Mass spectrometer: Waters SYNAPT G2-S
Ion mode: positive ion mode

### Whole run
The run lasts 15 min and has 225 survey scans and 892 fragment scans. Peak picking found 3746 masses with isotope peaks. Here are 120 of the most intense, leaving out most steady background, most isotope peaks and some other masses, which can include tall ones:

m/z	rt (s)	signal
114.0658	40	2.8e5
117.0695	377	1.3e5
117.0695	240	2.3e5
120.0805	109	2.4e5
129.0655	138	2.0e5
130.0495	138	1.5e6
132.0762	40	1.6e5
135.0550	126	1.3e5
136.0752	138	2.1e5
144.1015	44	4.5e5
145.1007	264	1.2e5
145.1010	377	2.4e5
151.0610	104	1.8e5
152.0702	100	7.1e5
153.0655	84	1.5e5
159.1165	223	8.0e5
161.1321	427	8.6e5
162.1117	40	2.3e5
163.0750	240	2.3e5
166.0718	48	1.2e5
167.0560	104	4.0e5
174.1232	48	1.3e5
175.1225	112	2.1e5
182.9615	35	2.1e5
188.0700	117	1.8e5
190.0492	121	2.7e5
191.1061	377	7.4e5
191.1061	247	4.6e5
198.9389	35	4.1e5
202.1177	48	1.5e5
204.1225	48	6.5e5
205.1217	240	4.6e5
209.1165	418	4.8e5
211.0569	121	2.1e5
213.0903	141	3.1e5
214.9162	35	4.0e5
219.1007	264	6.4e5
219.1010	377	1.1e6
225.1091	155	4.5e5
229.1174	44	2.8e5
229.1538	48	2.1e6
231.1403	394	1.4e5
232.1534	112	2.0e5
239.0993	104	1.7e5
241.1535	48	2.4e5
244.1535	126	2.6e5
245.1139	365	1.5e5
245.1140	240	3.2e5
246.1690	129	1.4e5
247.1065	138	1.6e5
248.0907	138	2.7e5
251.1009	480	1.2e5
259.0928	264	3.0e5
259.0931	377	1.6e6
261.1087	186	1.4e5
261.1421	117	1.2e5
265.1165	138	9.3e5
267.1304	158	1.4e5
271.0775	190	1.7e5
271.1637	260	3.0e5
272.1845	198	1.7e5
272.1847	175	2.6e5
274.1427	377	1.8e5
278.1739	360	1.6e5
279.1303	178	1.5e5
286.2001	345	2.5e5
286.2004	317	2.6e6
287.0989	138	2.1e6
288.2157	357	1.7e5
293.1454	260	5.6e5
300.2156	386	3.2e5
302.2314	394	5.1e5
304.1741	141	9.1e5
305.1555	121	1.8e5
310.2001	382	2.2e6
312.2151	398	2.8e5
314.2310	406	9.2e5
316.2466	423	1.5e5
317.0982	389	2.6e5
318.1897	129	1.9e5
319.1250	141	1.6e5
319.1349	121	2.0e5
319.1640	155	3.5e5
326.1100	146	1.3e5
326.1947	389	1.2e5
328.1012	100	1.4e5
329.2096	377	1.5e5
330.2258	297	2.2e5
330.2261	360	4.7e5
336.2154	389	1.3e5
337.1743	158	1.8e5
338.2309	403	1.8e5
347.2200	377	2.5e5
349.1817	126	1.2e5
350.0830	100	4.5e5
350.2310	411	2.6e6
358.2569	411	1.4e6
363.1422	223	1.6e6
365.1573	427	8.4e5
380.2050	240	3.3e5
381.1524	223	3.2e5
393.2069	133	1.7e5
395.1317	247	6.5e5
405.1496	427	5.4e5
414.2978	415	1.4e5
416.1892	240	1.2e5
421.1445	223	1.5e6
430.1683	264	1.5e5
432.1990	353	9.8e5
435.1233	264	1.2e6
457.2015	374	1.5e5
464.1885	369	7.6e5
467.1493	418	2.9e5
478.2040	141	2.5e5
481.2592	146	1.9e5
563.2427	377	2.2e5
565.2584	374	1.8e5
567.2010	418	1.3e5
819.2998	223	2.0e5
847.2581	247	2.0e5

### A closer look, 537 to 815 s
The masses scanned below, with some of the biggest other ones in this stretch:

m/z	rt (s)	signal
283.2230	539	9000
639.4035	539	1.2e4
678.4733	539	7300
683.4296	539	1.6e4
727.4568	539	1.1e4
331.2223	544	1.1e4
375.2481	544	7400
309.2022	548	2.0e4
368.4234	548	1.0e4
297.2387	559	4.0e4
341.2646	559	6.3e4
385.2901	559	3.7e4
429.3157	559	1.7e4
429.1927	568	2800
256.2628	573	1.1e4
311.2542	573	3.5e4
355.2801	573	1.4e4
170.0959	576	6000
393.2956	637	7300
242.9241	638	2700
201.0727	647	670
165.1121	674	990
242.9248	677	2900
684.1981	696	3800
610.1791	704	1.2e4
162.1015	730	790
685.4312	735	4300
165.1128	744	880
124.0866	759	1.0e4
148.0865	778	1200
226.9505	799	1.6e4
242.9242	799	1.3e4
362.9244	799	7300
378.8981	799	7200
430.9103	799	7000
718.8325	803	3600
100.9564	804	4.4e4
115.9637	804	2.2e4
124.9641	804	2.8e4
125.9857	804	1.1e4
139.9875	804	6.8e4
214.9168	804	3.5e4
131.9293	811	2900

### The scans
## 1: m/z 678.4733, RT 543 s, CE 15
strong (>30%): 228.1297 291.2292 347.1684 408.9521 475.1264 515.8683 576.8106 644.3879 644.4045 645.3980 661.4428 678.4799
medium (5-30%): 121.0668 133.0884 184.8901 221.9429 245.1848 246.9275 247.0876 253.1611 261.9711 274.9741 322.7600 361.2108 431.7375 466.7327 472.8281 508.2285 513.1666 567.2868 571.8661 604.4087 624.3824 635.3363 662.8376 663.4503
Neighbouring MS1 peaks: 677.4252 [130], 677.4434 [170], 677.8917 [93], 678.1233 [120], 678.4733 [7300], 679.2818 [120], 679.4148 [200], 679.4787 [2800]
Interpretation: The ion is C35H68NO11+. This scan alone may not settle the call. Much of the strong signal is not assigned to this ion.

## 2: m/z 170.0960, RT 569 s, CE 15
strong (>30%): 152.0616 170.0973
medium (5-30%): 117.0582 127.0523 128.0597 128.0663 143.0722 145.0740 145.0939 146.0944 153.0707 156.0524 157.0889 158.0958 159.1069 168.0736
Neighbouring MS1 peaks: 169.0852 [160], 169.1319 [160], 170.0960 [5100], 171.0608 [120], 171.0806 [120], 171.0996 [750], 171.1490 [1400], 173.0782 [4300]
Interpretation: The ion is C12H12N+.
Peaks: 170.0973 precursor; 153.0707 C12H9+ loss of NH3

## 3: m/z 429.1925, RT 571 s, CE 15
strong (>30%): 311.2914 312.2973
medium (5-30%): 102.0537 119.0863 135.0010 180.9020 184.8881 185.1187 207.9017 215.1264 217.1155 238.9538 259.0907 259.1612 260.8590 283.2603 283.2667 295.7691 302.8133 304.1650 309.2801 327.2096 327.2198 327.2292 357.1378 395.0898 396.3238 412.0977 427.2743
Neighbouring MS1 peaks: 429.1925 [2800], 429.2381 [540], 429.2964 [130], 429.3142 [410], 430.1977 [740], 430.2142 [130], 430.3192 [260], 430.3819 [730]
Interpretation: Small ions: 119.0863 C9H11+, 102.0537 C4H8NO2+.

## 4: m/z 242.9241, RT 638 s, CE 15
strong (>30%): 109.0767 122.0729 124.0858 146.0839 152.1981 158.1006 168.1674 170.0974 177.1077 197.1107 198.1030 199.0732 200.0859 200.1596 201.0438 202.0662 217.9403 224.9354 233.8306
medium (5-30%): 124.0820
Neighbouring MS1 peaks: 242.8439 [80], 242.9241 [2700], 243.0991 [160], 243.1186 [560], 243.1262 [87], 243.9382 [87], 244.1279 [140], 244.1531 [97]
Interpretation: Not annotated.

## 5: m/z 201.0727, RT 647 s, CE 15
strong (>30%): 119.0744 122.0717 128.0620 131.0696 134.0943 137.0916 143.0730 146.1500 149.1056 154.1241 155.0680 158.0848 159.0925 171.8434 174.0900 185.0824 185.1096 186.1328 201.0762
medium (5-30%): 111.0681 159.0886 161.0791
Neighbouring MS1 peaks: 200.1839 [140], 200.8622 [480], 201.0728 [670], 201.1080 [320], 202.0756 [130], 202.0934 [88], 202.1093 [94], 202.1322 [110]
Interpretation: Precursor loses CH2O2 to 155.0680. The spectrum may be mixed.

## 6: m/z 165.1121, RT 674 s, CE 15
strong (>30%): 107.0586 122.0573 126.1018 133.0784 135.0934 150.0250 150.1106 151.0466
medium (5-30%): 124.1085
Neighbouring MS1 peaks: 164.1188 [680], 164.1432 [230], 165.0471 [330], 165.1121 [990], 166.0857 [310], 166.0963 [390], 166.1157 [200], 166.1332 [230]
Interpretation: Ion formula probably C8H13N4+. This scan alone may not settle the call. Much of the strong signal is not assigned to this ion. The spectrum may be mixed.

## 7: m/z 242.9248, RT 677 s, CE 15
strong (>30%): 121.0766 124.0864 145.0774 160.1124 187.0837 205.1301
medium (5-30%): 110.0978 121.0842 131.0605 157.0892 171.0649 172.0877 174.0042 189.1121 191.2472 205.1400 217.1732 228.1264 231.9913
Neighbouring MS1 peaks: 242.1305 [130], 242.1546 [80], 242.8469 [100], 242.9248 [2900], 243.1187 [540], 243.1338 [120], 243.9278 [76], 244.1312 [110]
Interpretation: No annotation.

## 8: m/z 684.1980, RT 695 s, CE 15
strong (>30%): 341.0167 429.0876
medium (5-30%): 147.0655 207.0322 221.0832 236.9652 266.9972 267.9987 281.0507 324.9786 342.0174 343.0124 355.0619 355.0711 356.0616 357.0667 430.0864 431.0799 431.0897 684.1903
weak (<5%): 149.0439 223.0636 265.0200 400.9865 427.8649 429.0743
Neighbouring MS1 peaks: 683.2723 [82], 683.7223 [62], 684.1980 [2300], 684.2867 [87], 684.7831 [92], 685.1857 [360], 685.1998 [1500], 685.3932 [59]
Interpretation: Reads as siloxane background ion.

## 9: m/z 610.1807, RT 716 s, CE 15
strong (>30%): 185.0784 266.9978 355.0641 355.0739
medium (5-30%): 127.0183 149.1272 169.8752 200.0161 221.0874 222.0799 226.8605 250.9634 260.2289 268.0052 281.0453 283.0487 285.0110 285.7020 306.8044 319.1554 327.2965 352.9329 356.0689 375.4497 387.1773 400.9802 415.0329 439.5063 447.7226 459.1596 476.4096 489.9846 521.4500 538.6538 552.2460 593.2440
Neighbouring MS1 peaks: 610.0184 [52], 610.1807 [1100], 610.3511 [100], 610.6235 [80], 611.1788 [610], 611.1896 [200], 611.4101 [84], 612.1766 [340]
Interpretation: Reads as siloxane background ion. This scan alone may not settle the call.

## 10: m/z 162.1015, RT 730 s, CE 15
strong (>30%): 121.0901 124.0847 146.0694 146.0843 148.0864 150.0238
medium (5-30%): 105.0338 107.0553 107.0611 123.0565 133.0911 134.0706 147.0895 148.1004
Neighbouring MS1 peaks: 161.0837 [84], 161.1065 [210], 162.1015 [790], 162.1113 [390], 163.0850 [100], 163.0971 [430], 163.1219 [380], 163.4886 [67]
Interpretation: Ion formula probably C9H12N3+. This scan alone may not settle the call. Much of the strong signal is not assigned to this ion. The spectrum may be mixed.

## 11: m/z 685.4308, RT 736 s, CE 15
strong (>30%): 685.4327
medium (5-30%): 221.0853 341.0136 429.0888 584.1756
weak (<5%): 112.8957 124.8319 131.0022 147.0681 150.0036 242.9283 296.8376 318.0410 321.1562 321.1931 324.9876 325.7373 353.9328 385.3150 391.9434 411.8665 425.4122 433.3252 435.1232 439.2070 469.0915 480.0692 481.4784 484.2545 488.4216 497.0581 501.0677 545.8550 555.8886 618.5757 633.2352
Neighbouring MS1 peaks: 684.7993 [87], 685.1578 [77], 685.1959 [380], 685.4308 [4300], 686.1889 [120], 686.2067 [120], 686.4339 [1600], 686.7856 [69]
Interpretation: Ion formula probably C42H63NaO4P+. Another ion of the same compound would help confirm this.

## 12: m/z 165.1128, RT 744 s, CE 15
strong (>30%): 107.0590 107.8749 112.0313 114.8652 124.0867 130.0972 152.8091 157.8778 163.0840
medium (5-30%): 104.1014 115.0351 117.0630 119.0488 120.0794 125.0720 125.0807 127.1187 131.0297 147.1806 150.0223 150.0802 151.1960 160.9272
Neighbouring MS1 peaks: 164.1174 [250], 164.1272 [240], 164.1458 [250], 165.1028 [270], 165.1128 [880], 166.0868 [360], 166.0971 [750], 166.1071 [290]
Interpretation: The ion is C8H13N4+. This scan alone may not settle the call. Much of the strong signal is not assigned to this ion. The spectrum may be mixed.

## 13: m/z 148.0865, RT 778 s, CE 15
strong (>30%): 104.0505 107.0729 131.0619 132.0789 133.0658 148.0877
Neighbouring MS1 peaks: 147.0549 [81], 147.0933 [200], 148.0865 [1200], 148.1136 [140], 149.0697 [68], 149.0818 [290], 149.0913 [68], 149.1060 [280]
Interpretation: Likely formula C8H9N3 ([M+H]+, ion C8H10N3+).
Peaks: 148.0877 precursor; 131.0619 C8H7N2+ loss of NH3; 104.0505 C7H6N+ loss of CH4N2
Possible structures for C8H9N3 [M+H]+ (probability): 6-methyl-1H-benzimidazol-5-amine, Cc1cc2[nH]cnc2cc1N, p=0.11; 3-methyl-1H-pyrrolo[2,3-c]pyridin-2-amine, Cc1c(N)[nH]c2cnccc12, p=0.05; 3-methyl-1H-pyrrolo[2,3-b]pyridin-2-amine, Cc1c(N)[nH]c2ncccc12, p=0.04; other, p=0.80

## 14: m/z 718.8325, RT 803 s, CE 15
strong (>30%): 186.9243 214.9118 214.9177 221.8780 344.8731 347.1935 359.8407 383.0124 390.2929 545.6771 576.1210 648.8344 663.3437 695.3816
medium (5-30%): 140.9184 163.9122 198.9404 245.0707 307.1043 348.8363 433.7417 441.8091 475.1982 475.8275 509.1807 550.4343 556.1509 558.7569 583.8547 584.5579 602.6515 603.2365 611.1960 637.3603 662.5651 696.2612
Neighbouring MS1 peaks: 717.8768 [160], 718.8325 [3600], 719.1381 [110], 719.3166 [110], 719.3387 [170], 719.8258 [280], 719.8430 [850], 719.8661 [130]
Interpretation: Probably not a sample metabolite as such: salt cluster ion, C10H10O20Na10K+. This scan alone may not settle the call.

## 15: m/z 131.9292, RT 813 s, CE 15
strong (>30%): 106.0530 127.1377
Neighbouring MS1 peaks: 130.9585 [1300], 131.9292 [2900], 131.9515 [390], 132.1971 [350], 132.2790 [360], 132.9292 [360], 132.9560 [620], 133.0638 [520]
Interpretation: Reads as inorganic or metal-containing ion. This scan alone may not settle the call. The spectrum may be mixed.

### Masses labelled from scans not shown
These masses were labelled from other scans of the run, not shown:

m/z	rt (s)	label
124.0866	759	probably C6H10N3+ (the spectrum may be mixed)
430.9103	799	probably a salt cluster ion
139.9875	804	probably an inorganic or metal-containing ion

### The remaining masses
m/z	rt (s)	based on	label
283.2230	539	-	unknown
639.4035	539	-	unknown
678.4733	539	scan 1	probably C35H68NO11+ (the spectrum may be mixed)
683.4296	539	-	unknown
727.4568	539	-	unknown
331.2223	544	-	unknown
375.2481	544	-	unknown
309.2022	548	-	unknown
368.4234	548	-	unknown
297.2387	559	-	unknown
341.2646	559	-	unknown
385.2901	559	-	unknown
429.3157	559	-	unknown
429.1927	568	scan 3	unknown
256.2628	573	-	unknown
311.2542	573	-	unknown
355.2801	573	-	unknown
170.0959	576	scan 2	C12H12N+
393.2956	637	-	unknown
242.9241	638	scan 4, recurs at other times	unknown (perhaps background, or a peak's tail)
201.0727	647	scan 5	unknown
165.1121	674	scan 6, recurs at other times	tentatively C8H13N4+ (the spectrum may be mixed) (perhaps background, or a peak's tail)
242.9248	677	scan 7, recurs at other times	unknown (perhaps background, or a peak's tail)
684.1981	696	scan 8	probably a siloxane background ion
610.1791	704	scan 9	probably a siloxane background ion
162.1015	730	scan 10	tentatively C9H12N3+ (the spectrum may be mixed)
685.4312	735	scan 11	tentatively C42H63NaO4P+
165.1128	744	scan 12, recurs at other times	probably C8H13N4+ (the spectrum may be mixed) (perhaps background, or a peak's tail)
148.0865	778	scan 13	probably C8H9N3 [M+H]+
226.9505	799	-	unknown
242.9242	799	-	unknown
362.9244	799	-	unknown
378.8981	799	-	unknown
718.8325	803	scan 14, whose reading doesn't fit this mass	unknown
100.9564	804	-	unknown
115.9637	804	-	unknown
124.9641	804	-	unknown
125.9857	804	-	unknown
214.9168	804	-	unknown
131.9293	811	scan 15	probably an inorganic or metal-containing ion